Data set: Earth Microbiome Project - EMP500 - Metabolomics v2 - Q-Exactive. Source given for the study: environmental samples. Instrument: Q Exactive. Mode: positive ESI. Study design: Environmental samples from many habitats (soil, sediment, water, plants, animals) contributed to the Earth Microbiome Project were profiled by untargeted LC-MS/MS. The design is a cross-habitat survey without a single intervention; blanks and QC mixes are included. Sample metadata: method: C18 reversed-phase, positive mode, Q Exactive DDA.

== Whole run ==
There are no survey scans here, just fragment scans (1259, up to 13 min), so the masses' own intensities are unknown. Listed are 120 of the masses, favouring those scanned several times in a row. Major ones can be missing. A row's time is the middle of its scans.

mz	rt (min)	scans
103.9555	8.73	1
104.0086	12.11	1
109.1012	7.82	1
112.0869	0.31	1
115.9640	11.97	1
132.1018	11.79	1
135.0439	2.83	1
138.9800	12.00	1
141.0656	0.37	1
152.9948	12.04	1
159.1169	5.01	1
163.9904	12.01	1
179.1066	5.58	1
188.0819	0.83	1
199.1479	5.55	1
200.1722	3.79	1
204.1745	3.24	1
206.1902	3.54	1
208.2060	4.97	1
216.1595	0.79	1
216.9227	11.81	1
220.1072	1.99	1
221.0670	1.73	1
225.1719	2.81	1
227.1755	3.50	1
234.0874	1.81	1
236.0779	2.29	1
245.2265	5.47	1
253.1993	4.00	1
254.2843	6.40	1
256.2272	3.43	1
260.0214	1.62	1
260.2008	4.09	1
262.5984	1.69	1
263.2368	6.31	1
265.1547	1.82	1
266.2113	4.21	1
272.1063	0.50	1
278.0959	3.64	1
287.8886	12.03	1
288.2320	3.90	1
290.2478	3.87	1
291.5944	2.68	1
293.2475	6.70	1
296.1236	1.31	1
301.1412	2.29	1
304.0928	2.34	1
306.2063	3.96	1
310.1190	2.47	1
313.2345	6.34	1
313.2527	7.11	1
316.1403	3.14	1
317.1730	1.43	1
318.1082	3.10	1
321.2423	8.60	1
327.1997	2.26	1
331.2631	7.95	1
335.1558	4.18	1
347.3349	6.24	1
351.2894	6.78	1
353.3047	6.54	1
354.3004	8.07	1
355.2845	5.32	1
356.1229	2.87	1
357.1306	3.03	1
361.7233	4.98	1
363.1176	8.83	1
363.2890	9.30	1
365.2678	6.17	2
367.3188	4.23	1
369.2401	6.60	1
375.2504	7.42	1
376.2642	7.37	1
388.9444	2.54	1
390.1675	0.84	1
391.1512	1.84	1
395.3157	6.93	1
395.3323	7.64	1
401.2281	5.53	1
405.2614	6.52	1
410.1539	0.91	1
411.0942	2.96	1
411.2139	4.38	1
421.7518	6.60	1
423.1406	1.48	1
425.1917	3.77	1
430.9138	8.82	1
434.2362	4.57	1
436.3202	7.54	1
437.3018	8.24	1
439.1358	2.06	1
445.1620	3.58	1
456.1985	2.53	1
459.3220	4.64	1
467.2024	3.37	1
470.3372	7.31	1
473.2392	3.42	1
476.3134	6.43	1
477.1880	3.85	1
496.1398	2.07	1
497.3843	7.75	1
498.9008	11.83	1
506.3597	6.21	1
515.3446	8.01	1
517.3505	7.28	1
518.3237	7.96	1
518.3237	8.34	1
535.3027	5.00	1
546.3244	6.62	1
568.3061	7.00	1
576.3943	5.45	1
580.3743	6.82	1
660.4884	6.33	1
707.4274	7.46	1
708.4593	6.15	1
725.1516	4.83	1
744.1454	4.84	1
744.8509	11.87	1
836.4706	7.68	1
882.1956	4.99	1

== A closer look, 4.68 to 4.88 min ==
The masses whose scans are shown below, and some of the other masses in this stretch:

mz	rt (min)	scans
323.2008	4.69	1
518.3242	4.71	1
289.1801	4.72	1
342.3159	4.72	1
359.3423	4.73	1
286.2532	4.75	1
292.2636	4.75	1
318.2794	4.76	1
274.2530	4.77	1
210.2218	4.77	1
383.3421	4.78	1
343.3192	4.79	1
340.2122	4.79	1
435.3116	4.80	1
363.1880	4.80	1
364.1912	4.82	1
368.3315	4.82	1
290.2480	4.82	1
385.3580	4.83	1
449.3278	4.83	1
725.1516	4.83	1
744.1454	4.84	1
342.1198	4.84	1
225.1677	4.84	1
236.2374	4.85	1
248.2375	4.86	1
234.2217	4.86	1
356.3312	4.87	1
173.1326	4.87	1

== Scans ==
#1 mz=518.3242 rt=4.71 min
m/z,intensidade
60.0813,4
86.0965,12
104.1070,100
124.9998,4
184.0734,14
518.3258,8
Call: Ion C26H49NO7P+, likely [M+H]+ of C26H48NO7P; structure open. Confidence 0.88. Likely class: Glycerophospholipids.

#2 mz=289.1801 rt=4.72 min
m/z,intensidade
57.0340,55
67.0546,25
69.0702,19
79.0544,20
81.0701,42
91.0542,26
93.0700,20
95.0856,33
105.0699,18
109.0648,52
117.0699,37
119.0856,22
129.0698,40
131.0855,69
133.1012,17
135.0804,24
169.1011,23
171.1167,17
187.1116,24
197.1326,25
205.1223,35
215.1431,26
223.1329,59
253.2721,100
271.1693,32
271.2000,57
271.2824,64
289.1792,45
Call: Best ion formula, uncertain: C18H25O3+. Confidence 0.82.
Candidates for C18H24O3 [M+H]+, with the chance of each: CC(C=CC1=CCCCC1(C)C)=COC1C=C(C)C(=O)O1 (14%); CC12CCC3C(CCC4=CC(=O)CC43C)C1CCC(=O)O2 (11%); something else (75%)

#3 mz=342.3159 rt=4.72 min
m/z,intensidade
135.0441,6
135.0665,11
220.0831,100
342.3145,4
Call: Best ion formula, uncertain: C24H40N+. Another ion of the same compound would help confirm this. Some main peaks are unassigned, so the spectrum may be mixed.

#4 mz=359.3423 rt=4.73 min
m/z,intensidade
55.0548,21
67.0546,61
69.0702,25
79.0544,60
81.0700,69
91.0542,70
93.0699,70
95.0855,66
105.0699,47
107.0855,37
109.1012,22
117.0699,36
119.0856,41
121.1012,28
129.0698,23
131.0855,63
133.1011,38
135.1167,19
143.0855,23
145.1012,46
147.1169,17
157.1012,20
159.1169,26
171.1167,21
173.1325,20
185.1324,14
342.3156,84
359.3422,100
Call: Ion C24H43N2+, likely [M+H]+ of C24H42N2; structure open. Confidence 0.87.

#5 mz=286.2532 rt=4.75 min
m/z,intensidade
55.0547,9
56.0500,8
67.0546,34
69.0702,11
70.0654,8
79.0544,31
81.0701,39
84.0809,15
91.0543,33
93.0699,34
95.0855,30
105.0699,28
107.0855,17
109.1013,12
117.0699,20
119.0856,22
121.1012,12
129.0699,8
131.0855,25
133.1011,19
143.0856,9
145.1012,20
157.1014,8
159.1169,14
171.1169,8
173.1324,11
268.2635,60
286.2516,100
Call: Best ion formula, uncertain: C20H32N+. Confidence 0.57.

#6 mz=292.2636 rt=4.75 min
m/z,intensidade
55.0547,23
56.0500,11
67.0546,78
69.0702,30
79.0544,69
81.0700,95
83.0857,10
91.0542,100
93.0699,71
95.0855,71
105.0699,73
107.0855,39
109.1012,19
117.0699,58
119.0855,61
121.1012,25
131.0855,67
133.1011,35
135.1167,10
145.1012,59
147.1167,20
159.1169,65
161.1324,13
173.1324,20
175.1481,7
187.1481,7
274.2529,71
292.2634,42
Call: The ion is C19H34NO+. Confidence 1.00.

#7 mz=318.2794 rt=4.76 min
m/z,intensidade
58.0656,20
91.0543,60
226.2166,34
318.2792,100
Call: Ion C21H36NO+, likely [M]+ of C21H36NO; structure open. Confidence 0.94. Likely class: Benzene and substituted derivatives.
Candidates for C21H36NO [M]+, with the chance of each: CC(=O)CCCCCCCCCC[N+](C)(C)Cc1ccccc1 (in silico) (23%); something else (77%)

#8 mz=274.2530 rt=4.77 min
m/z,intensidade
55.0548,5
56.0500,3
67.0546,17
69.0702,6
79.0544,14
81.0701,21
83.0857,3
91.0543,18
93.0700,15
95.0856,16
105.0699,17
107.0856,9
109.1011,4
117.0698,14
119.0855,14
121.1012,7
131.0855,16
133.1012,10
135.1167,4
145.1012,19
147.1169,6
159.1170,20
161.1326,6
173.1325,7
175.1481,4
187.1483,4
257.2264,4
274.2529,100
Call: The ion is C19H32N+. Confidence 0.99.

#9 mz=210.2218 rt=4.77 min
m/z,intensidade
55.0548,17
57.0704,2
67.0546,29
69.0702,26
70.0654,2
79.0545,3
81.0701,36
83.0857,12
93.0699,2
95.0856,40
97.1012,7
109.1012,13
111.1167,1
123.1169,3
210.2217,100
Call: The ion is C14H28N+. Confidence 1.00.

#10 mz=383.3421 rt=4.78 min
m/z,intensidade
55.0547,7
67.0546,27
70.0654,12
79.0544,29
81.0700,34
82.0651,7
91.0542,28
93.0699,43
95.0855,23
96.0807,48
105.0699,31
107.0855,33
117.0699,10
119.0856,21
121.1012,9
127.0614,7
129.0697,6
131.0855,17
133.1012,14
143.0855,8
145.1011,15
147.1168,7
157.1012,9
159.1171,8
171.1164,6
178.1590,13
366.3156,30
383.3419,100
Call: Ion C26H43N2+, likely [M+H]+ of C26H42N2; structure open. Confidence 0.93.

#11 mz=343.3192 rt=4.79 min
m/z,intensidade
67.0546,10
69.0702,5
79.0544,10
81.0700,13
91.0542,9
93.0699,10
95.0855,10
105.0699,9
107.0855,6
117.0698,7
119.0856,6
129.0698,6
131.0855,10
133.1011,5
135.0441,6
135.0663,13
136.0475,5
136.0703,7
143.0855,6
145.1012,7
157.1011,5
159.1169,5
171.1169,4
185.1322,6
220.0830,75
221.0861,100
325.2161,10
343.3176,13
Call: Small ions: 135.0663 C6H7N4+, 131.0855 C10H11+, 93.0699 C7H9+, 81.0700 C6H9+, 79.0544 C6H7+.

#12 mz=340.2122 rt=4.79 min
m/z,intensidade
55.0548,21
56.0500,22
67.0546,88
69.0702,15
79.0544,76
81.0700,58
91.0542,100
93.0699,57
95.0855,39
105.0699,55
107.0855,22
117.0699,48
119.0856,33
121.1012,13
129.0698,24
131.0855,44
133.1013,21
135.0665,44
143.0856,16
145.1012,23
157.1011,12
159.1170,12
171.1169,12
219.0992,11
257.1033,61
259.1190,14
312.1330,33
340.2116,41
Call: Best ion formula, uncertain: C18H30NO5+. Confidence 0.83.

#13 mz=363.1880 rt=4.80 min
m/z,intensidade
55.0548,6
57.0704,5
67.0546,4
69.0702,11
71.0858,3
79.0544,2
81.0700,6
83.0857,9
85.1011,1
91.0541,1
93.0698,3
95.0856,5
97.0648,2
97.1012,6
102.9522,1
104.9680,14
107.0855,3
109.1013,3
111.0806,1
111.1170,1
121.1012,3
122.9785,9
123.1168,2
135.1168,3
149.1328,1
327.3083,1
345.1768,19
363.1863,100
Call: Precursor loses H2O to 345.1768. Small ions: 97.1012 C7H13+, 95.0856 C7H11+, 83.0857 C6H11+, 81.0700 C6H9+, 69.0702 C5H9+.

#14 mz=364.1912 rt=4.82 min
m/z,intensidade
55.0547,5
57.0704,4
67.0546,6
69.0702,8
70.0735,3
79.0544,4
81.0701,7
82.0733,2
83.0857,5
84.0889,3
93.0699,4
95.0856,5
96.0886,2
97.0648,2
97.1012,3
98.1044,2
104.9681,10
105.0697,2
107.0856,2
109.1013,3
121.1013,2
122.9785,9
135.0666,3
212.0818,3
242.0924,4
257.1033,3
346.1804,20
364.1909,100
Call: Precursor loses H2O to 346.1804. Small ions: 95.0856 C7H11+, 83.0857 C6H11+, 81.0701 C6H9+, 69.0702 C5H9+, 67.0546 C5H7+.

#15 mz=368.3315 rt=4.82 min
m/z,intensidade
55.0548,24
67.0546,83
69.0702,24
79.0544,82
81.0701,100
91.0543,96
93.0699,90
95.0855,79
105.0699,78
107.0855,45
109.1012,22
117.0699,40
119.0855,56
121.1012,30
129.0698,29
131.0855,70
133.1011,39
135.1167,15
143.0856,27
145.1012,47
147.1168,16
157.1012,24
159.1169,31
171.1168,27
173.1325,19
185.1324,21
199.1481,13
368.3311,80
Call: Best ion formula, uncertain: C26H42N+. Confidence 0.68.
Candidates for C26H41N [M+H]+, with the chance of each: CCC=CCC=CCC=CCC=CCC=CCC=CCC=CCCCCN (in silico) (19%); something else (81%)

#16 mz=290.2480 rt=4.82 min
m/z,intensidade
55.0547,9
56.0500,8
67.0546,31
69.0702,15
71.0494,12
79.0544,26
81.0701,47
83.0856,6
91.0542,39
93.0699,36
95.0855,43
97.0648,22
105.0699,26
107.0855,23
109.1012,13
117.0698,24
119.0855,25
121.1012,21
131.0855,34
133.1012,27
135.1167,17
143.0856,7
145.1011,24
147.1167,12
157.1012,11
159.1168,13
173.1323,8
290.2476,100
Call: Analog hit: Dihydrotestosterone | CC12CCC3C(CCC4CC(=O)CCC43C)C1CCC2O | [M+H]+ | delta -0.9840 | +HN -O. That gives C19H31NO ([M+H]+). Probably O replaced by NH (such as acid to amide); the site is not known.

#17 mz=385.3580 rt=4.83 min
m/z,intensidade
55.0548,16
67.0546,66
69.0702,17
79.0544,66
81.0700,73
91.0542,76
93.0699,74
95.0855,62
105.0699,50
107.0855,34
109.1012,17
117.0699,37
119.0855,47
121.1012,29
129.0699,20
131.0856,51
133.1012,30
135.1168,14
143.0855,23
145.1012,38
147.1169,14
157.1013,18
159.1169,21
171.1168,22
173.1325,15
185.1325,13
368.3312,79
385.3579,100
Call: Ion C26H45N2+, likely [M+H]+ of C26H44N2; structure open. Confidence 0.82.

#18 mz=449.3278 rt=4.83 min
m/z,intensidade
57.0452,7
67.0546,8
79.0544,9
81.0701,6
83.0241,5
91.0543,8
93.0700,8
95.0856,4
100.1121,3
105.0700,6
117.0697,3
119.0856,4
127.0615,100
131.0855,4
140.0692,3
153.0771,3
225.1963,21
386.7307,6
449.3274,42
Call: Ranked ion formulas (unconfirmed): C28H41N4O+, score 0.36. Small ions: 93.0700 C7H9+, 91.0543 C7H7+, 81.0701 C6H9+, 79.0544 C6H7+, 67.0546 C5H7+.

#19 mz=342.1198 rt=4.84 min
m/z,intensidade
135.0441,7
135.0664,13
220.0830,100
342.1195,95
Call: Ion C16H16N5O4+, likely [M+H]+ of C16H15N5O4; structure open. Confidence 0.95.
Candidates for C16H15N5O4 [M+H]+, with the chance of each: clathridine A, CN1C(=O)N=C(Nc2nc(Cc3ccc4c(c3)OCO4)cn2C)C1=O (45%); CNC1=NC(=Nc2nc(Cc3ccc4c(c3)OCO4)cn2C)C(=O)O1 (20%); something else (35%)

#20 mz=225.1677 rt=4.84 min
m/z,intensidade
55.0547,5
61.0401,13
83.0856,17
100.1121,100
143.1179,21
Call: Small ions: 143.1179 C7H15N2O+, 100.1121 C6H14N+, 83.0856 C6H11+.

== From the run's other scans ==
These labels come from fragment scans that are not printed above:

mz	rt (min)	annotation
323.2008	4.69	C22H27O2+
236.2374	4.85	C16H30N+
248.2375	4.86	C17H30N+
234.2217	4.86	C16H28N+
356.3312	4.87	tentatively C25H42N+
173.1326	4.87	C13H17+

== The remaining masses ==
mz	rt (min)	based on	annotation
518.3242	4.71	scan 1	probably C26H48NO7P [M+H]+
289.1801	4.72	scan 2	tentatively C18H25O3+
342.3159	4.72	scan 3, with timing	probably [M+H-NH3]+ of the molecule that gives 359.3423 (C24H42N2)
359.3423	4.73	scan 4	probably C24H42N2 [M+H]+
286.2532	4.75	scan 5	tentatively C20H32N+
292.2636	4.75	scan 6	C19H34NO+
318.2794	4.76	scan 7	probably C21H36NO [M]+
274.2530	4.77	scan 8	C19H32N+
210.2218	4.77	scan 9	C14H28N+
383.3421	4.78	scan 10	probably C26H42N2 [M+H]+
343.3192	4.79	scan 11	unassigned
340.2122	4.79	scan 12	tentatively C18H30NO5+
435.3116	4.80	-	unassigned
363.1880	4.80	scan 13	unassigned
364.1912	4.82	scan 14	unassigned
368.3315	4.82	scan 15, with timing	probably [M+H-NH3]+ of the molecule that gives 385.3580 (C26H44N2)
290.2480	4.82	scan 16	probably C19H31NO [M+H]+
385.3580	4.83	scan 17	probably C26H44N2 [M+H]+
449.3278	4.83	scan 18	unassigned
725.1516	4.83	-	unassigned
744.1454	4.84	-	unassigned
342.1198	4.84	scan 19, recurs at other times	probably C16H15N5O4 [M+H]+ (perhaps background, or a peak's tail)
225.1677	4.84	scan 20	unassigned

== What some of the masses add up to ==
- At 4.73 min, 2 masses probably come from one molecule, C24H42N2: 359.3423 [M+H]+ and 342.3159 [M+H-NH3]+.
- At 4.83 min, 2 masses probably come from one molecule, C26H44N2: 385.3580 [M+H]+ and 368.3315 [M+H-NH3]+.